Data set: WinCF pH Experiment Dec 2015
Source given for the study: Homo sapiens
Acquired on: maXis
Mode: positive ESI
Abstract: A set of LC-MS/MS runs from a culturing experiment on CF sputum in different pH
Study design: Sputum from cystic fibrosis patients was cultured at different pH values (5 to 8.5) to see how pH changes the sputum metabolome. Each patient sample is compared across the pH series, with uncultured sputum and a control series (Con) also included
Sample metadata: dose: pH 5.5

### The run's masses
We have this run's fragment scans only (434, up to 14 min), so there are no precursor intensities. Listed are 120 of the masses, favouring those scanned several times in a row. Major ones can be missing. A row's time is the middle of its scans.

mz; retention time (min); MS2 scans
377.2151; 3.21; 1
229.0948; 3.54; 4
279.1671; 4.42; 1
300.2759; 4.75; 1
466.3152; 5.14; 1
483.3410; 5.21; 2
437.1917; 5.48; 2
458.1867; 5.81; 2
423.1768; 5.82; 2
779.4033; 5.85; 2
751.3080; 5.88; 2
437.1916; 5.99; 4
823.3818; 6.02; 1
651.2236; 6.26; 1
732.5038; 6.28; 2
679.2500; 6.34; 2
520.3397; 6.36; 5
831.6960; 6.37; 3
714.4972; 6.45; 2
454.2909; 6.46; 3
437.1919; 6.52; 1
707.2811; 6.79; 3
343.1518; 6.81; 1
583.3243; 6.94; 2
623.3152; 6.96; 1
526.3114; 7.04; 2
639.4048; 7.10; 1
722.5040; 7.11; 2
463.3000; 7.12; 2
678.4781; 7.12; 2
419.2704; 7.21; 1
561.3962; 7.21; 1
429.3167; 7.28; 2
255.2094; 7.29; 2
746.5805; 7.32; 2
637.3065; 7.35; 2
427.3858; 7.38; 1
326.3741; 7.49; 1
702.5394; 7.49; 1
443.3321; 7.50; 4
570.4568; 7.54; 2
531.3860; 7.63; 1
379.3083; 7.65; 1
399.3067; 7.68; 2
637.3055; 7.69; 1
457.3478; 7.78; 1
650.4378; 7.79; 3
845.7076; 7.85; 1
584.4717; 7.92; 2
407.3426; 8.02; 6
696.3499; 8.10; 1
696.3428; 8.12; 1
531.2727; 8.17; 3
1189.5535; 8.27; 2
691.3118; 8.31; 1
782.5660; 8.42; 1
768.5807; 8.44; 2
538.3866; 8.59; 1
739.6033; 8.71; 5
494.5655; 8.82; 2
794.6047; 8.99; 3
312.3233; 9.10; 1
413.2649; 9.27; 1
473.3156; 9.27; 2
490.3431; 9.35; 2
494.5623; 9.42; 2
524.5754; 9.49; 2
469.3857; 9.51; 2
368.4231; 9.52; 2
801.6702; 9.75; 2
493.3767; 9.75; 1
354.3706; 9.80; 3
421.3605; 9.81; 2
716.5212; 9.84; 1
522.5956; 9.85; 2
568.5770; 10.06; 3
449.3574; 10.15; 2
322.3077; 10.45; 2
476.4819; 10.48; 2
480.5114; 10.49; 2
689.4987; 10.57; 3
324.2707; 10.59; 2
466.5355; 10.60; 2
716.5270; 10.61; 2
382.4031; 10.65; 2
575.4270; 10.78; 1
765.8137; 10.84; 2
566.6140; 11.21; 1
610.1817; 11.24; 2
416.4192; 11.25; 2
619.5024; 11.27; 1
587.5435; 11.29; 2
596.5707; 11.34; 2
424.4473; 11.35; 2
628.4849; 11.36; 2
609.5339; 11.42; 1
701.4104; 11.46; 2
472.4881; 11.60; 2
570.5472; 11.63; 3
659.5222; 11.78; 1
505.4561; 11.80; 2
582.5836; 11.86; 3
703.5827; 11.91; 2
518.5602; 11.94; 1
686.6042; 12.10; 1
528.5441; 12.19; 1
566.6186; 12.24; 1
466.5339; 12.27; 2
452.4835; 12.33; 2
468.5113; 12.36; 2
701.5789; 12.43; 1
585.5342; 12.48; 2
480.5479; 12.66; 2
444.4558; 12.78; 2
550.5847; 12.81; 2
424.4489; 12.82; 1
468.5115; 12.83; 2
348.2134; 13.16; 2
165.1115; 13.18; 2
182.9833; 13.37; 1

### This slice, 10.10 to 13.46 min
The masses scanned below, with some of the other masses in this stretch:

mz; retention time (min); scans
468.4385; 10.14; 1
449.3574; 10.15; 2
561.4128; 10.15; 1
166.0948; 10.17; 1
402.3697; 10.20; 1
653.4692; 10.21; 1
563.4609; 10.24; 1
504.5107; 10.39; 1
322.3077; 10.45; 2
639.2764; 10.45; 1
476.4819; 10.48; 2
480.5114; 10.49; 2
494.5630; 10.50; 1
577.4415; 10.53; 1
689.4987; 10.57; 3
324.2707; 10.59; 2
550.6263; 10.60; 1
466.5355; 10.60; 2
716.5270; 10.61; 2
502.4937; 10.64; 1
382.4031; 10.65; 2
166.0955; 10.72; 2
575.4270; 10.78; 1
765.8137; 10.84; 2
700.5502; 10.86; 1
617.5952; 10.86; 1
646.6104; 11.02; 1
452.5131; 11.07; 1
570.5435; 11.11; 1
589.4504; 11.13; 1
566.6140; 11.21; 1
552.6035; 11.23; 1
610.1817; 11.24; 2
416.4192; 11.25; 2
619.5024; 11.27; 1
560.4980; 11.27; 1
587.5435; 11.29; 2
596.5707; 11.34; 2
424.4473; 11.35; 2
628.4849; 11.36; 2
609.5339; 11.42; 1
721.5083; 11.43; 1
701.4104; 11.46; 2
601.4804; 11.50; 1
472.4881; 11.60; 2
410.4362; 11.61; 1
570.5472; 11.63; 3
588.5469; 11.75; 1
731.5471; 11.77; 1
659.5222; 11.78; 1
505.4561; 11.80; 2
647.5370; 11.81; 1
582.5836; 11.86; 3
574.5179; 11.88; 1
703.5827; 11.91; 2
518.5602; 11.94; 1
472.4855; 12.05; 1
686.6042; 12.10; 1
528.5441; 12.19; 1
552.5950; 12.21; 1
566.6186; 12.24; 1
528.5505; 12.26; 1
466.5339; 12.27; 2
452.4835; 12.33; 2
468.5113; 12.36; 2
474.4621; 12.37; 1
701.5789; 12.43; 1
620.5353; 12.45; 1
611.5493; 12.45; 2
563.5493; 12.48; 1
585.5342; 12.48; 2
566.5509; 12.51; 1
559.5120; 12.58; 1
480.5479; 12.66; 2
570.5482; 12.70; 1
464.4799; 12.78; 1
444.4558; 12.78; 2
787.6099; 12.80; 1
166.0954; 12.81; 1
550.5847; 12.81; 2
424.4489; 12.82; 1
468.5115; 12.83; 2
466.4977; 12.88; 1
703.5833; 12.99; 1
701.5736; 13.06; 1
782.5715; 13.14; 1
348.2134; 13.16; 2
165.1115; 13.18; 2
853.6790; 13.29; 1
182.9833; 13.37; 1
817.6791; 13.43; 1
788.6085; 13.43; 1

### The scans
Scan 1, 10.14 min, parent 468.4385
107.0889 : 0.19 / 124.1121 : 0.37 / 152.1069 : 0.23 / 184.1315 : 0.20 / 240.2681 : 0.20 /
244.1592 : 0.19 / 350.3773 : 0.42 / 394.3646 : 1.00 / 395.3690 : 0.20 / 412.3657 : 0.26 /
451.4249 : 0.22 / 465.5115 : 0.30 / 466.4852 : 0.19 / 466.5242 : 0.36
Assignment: Ion formula probably C29H58NO3+. Some main peaks are unassigned, so the spectrum may be mixed.

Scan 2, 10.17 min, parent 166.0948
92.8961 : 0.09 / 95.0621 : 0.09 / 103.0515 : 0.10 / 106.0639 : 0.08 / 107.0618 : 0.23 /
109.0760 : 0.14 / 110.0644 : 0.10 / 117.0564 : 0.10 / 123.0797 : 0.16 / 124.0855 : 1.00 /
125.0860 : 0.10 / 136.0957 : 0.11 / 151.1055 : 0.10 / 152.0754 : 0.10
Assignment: Mass differences fit C2H2O to 124.0855. Fragments with one fitting formula: 136.0957 C5H14NO3+. No confident formula. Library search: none.

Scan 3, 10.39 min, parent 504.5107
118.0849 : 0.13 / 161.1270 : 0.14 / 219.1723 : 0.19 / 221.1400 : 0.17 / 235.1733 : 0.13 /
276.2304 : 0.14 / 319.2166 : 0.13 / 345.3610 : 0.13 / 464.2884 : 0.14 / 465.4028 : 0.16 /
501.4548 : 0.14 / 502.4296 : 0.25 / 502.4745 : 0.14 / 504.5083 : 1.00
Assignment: Ion formula probably C32H67NNaO+. Another ion of the same compound would help confirm this. Some main peaks are unassigned, so the spectrum may be mixed.

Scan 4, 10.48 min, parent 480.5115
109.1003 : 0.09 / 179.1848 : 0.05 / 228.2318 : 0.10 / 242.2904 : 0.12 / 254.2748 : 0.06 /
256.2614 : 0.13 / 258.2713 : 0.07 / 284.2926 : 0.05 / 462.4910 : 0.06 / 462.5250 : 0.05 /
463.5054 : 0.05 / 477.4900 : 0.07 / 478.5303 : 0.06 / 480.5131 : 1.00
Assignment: Ion formula probably C32H66NO+.

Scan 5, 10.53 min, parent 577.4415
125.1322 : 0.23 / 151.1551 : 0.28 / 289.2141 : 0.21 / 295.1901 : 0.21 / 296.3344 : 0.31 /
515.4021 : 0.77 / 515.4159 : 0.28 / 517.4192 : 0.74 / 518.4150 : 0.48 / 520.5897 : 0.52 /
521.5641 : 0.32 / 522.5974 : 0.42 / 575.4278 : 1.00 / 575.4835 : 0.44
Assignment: Mass differences fit C2H4O2 to 517.4192. Fragments with one fitting formula: 125.1322 C9H17+. No confident formula. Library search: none.

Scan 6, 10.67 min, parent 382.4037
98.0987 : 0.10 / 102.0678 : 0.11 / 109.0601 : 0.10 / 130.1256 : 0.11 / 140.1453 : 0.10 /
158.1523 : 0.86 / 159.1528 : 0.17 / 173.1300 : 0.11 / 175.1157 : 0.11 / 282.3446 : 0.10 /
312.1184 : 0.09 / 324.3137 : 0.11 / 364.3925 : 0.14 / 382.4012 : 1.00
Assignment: Ion formula probably C25H52NO+. This scan alone may not settle the call.

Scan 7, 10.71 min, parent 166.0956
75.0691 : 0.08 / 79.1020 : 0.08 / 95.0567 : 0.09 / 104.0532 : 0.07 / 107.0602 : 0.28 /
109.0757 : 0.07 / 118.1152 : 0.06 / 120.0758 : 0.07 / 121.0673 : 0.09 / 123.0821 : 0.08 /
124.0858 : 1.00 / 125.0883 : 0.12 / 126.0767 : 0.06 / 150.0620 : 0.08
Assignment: C8H12N3O+; most likely C8H11N3O as [M+H]+. No structure assigned. This scan alone may not settle the call.
Possible structures for C8H11N3O [M+H]+ (probability):
0.15 N-(4,6-dimethylpyrimidin-2-yl)acetamide, CC(=O)Nc1nc(C)cc(C)n1
0.85 not listed
Peak formulas, by exact mass:
107.0602 = C6H7N2+ (loss of C2H5NO)
109.0757 = C6H9N2+ (loss of C2H3NO)
124.0858 = C6H10N3+ (loss of C2H2O)

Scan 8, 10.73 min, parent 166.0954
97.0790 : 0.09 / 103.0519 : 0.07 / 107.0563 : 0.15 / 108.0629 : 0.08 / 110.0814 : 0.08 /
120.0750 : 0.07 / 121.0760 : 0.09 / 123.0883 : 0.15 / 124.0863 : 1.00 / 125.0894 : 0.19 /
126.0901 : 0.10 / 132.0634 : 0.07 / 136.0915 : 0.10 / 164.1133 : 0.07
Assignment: C8H12N3O+; most likely C8H11N3O as [M+H]+. No structure assigned. This scan alone may not settle the call.
Peak formulas, by exact mass:
121.0760 = C7H9N2+ (loss of CH3NO)
124.0863 = C6H10N3+ (loss of C2H2O)

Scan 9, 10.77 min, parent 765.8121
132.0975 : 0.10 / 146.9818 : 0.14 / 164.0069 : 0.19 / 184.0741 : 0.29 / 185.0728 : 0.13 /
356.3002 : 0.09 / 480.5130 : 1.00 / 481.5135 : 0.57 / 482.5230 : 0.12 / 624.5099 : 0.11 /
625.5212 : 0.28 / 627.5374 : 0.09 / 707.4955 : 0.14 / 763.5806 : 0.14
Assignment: No confident formula. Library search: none.

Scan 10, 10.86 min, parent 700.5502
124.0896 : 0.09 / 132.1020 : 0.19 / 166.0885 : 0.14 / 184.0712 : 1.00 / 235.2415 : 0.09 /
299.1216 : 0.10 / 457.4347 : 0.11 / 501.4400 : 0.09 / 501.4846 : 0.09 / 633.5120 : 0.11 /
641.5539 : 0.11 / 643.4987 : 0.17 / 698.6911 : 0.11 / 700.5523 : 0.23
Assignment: Fragments with one fitting formula: 132.1020 C6H14NO2+. No confident formula. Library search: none.

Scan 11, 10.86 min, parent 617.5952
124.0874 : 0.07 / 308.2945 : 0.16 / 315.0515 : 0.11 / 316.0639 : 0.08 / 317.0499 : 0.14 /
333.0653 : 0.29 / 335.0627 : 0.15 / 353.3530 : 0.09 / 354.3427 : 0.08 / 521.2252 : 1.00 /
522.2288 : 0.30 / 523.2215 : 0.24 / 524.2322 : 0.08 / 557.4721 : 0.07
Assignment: Ion formula probably C40H77N2O2+. This scan alone may not settle the call. Some main peaks are unassigned, so the spectrum may be mixed.

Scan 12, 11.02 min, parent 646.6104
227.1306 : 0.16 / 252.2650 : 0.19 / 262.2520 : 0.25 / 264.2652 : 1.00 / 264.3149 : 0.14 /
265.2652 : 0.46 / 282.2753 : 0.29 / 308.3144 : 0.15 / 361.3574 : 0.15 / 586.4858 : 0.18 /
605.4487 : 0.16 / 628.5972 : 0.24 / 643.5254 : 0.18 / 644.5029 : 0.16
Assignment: Cer 18:1;O2/24:2, C42H79NO3, [M+H]+; ceramide by its class-specific fragments.
Peak formulas, by exact mass:
262.2520 = C18H32N+
628.5972 = C42H78NO2+ (loss of H2O)

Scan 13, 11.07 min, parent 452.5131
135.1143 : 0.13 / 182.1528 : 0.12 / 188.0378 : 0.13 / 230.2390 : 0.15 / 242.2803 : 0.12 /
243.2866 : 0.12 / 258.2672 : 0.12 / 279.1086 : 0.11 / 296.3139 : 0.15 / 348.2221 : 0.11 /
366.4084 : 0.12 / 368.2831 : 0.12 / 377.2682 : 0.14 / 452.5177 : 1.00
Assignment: Ion formula probably C31H66N+. This scan alone may not settle the call. Some main peaks are unassigned, so the spectrum may be mixed.

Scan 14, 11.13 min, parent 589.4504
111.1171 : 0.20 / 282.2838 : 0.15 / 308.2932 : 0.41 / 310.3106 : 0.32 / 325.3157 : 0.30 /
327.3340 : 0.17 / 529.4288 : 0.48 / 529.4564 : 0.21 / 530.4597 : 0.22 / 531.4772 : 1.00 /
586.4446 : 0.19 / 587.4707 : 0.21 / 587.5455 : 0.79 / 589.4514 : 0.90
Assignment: Mass differences fit C2H4O2 to 529.4288. Fragments with one fitting formula: 111.1171 C8H15+. No confident formula. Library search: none.

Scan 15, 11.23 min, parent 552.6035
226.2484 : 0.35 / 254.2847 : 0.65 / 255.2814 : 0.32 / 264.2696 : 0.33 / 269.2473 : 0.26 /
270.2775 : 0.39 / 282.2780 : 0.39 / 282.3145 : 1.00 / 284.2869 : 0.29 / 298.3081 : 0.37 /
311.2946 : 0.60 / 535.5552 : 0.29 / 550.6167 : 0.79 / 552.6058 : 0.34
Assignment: Ion formula probably C37H78NO+. This scan alone may not settle the call. Some main peaks are unassigned, so the spectrum may be mixed.

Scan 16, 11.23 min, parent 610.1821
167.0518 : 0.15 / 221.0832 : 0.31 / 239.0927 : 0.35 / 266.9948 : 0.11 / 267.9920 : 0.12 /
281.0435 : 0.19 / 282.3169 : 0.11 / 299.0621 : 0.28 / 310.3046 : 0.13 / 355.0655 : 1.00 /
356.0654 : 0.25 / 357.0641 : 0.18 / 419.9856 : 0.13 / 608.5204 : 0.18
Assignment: Likely siloxane background ion. This scan alone may not settle the call.

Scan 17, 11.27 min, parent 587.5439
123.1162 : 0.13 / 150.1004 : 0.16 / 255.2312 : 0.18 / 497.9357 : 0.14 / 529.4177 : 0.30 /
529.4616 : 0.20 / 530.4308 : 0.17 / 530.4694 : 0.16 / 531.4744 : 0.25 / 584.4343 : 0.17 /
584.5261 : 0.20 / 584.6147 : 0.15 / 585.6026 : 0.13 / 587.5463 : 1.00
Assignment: Ion formula probably C38H71N2O2+. This scan alone may not settle the call. Some main peaks are unassigned, so the spectrum may be mixed.

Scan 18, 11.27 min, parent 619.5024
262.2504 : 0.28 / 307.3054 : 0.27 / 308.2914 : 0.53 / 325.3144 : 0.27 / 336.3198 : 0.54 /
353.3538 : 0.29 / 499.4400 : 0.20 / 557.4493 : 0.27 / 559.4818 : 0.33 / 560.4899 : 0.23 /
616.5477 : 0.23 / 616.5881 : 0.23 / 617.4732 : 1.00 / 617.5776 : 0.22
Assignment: Mass differences fit C2H4O2 to 559.4818. No confident formula. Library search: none.

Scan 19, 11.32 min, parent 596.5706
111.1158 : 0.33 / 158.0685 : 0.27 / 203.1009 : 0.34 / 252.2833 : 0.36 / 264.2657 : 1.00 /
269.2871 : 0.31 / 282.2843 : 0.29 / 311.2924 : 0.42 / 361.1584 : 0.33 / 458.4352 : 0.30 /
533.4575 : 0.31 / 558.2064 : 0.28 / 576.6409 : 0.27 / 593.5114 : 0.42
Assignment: Fragments with one fitting formula: 111.1158 C8H15+. No confident formula. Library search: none.

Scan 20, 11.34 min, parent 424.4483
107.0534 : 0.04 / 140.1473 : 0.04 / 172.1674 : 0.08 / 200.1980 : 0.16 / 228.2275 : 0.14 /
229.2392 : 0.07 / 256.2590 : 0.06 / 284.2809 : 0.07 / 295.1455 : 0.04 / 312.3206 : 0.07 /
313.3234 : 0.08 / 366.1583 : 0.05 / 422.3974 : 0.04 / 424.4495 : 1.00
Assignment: Ion formula probably C28H58NO+.

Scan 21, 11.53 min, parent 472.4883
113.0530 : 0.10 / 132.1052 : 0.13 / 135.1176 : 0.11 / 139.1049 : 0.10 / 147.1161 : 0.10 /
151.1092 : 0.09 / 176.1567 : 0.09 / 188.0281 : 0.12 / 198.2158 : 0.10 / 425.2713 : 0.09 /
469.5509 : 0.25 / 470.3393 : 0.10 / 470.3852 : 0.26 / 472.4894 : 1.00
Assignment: Fragments with one fitting formula: 147.1161 C11H15+. No confident formula. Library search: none.

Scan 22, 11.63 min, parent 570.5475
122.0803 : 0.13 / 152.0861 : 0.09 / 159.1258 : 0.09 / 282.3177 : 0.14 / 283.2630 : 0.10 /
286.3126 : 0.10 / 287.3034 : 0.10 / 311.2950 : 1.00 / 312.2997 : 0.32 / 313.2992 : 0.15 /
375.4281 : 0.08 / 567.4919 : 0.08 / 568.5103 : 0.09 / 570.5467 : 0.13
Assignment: Fragments with one fitting formula: 122.0803 C4H12NO3+. No confident formula. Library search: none.

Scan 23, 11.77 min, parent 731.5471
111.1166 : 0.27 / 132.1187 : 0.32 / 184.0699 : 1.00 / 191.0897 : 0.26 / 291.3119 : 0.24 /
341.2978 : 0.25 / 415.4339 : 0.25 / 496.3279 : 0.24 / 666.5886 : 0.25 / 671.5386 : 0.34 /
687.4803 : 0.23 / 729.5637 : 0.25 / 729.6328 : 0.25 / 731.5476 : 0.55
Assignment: Fragments with one fitting formula: 111.1166 C8H15+. No confident formula. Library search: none.

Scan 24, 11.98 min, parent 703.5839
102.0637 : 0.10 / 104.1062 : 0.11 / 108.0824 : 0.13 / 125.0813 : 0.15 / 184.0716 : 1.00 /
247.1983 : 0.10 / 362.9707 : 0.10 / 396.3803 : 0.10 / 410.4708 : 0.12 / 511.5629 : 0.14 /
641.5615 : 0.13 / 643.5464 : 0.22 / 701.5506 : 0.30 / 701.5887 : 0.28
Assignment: Fragments with one fitting formula: 125.0813 C5H9N4+, 104.1062 C5H14NO+. No confident formula. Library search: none.

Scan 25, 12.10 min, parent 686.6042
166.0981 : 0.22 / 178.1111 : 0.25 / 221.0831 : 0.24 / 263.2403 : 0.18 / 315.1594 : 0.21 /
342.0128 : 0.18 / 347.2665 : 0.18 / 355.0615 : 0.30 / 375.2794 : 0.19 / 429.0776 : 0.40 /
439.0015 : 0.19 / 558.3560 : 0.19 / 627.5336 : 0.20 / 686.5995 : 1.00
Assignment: Ion formula probably C42H81NNaO4+. Another ion of the same compound would help confirm this.

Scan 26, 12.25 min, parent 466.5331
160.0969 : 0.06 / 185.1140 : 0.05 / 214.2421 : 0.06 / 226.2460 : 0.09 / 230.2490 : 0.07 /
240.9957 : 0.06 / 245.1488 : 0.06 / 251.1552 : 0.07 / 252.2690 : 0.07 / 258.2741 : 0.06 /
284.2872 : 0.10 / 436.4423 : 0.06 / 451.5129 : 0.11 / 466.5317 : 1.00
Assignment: Ion formula probably C32H68N+.

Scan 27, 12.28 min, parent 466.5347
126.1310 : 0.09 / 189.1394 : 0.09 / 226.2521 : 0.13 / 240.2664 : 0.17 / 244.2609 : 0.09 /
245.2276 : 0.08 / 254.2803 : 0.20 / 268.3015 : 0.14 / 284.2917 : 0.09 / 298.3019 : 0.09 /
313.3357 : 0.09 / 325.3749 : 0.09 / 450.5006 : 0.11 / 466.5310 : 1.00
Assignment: Ion formula probably C32H68N+. This scan alone may not settle the call.

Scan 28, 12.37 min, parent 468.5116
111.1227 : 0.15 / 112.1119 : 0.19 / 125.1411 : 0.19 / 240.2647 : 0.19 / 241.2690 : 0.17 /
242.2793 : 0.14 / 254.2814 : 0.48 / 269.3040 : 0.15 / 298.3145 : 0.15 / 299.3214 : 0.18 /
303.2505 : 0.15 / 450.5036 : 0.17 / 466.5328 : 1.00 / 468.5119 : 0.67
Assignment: Mass differences fit H2O to 450.5036. Fragments with one fitting formula: 112.1119 C7H14N+. No confident formula. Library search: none.

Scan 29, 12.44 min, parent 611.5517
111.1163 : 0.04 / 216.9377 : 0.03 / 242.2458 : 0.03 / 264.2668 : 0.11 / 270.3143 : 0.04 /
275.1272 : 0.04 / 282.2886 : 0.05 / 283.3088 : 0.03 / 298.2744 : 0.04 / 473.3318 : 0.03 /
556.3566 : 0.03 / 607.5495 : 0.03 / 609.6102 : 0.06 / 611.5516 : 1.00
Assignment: Fragments with one fitting formula: 111.1163 C8H15+. No confident formula. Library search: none.

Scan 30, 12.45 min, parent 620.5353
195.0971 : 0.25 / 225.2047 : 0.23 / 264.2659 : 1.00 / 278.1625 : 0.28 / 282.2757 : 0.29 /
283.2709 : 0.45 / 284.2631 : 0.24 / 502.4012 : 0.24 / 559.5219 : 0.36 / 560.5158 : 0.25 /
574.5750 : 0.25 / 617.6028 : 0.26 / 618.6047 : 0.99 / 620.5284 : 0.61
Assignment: Mass differences fit C2H4O2 to 560.5158. No confident formula. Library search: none.

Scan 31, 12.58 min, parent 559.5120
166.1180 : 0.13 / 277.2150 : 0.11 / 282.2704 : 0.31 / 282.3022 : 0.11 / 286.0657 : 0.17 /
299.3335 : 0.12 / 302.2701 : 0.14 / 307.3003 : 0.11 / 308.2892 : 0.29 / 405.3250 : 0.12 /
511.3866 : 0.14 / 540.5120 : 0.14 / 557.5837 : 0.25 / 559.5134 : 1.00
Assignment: No confident formula. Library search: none.

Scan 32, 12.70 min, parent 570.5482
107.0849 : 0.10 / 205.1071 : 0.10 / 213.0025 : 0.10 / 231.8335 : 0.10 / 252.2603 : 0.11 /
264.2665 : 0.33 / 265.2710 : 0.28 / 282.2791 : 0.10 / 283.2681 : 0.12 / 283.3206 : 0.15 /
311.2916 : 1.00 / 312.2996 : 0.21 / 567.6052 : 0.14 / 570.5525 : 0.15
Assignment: Fragments with one fitting formula: 107.0849 C8H11+. No confident formula. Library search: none.

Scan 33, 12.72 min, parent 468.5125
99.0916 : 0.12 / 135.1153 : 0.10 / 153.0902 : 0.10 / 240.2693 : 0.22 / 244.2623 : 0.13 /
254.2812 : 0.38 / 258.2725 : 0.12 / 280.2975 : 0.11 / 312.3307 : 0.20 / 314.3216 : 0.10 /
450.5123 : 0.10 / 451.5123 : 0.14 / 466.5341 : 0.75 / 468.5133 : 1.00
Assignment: Ion formula probably C31H66NO+. This scan alone may not settle the call.

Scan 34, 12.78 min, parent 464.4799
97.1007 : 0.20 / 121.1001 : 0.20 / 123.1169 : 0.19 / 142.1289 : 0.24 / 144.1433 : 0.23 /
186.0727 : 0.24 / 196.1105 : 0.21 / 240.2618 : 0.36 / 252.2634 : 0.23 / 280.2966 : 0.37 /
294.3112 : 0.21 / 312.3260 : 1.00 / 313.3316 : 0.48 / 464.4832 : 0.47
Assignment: Fragments with one fitting formula: 123.1169 C9H15+, 121.1001 C9H13+, 97.1007 C7H13+. No confident formula. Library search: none.

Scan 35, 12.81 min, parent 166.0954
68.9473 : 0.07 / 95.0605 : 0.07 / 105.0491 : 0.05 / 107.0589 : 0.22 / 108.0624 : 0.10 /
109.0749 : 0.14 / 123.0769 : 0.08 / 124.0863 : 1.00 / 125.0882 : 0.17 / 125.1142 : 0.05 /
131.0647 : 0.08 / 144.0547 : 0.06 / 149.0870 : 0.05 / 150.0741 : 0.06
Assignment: Mass differences fit C2H2O to 124.0863. Candidate ion formulas, none certain: C8H12N3O+, score 0.43. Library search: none.

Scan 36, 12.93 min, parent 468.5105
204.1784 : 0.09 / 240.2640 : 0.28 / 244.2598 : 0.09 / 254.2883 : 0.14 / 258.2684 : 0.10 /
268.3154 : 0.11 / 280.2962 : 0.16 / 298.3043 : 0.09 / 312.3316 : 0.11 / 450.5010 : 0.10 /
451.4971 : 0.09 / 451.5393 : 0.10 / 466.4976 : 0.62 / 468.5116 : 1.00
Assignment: Ion formula probably C31H66NO+.

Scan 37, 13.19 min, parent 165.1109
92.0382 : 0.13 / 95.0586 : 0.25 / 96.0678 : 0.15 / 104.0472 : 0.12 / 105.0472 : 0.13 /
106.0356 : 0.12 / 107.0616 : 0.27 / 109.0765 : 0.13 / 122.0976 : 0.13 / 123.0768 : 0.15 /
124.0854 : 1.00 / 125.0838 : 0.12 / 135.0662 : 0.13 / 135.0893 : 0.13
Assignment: Ion formula probably C6H14N4Na+. The call may need more than this one scan.
Peak formulas, by exact mass:
95.0586 = C3H8N2Na+ (loss of C3H6N2)
104.0472 = C5H7NNa+ (loss of CH7N3)
109.0765 = C6H9N2+
124.0854 = C6H10N3+

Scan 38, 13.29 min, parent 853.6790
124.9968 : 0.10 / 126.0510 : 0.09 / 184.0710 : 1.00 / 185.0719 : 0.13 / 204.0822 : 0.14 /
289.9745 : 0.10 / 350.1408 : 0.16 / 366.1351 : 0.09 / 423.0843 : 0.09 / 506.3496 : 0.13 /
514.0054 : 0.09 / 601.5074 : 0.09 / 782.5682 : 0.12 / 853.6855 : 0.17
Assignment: Ion formula probably C49H94N2O7P+. This scan alone may not settle the call.

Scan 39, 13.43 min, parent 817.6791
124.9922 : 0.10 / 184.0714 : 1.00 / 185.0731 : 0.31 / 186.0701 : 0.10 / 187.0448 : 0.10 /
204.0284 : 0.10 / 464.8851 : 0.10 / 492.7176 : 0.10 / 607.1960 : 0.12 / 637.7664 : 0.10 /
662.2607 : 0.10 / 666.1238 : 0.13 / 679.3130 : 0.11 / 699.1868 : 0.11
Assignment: Ion formula probably C46H94N2O7P+. This scan alone may not settle the call.

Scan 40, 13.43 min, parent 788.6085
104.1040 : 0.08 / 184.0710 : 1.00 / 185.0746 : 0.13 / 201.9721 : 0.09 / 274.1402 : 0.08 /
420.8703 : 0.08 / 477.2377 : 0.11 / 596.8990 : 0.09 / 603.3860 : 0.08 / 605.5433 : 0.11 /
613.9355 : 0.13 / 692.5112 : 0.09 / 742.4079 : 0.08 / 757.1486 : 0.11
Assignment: Level 3: PC 36:1 | C44H86NO8P | [M+H]+. Sum composition; the individual chains are not resolved.
Peak formulas, by exact mass:
274.1402 = C9H25NO6P+

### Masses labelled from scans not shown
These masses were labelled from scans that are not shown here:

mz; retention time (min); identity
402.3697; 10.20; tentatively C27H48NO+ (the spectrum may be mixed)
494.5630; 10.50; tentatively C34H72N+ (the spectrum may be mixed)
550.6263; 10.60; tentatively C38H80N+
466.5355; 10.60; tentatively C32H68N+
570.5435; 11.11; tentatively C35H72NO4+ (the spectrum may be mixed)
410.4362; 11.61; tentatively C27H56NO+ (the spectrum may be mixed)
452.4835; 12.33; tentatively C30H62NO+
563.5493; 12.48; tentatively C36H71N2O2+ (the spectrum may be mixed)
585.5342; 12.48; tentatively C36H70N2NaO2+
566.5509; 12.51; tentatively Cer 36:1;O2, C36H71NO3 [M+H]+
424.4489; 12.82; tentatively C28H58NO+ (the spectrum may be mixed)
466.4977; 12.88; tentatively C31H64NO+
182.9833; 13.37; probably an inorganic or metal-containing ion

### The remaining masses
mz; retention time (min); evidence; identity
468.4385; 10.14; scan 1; tentatively C29H58NO3+ (the spectrum may be mixed)
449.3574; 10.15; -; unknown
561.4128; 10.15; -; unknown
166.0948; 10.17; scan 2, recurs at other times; unknown (perhaps background, or a peak's tail)
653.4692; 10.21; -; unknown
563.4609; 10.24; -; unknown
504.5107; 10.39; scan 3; tentatively C32H67NNaO+ (the spectrum may be mixed)
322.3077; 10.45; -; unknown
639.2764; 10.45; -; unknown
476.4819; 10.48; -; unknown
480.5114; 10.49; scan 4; tentatively C32H66NO+
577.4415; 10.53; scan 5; unknown
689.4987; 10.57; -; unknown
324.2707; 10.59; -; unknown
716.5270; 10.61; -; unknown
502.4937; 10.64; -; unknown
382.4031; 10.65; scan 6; tentatively C25H52NO+
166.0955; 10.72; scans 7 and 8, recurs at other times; probably C8H11N3O [M+H]+ (perhaps background, or a peak's tail)
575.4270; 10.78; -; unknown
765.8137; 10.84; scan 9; unknown
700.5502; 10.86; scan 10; unknown
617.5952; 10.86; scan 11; tentatively C40H77N2O2+ (the spectrum may be mixed)
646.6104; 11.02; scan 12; Cer 18:1;O2/24:2, C42H79NO3 [M+H]+
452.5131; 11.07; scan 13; tentatively C31H66N+ (the spectrum may be mixed)
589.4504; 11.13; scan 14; unknown
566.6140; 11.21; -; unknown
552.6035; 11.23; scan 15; tentatively C37H78NO+ (the spectrum may be mixed)
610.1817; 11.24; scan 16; probably a siloxane background ion
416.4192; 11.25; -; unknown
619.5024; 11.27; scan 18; unknown
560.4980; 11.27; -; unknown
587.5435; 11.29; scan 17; tentatively C38H71N2O2+ (the spectrum may be mixed)
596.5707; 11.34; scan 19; unknown
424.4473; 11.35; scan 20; tentatively C28H58NO+
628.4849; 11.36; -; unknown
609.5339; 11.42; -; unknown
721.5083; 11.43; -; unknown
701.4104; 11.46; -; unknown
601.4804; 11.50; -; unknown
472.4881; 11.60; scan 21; unknown
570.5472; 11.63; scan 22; unknown
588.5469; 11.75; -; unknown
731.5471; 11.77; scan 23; unknown
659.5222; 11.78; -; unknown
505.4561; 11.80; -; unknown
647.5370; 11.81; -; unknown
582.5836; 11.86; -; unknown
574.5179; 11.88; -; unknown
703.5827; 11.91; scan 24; unknown
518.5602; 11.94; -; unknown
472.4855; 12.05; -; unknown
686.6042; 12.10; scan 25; tentatively C42H81NNaO4+
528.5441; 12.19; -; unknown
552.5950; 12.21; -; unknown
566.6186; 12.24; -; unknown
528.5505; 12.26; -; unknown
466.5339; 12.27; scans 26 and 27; tentatively C32H68N+
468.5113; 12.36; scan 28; unknown
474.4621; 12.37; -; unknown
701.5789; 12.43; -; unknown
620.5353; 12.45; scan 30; unknown
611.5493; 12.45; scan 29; unknown
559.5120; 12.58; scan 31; unknown
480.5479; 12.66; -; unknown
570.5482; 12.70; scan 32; unknown
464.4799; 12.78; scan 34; unknown
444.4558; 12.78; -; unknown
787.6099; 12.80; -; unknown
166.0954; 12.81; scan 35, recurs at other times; unknown (perhaps background, or a peak's tail)
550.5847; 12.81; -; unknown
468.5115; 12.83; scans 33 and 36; tentatively C31H66NO+
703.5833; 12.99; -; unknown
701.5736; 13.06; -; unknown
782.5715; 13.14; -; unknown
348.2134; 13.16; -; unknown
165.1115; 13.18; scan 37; tentatively C6H14N4Na+
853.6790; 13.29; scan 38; tentatively C49H94N2O7P+
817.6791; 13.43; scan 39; tentatively C46H94N2O7P+
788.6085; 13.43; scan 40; PC 36:1, C44H86NO8P [M+H]+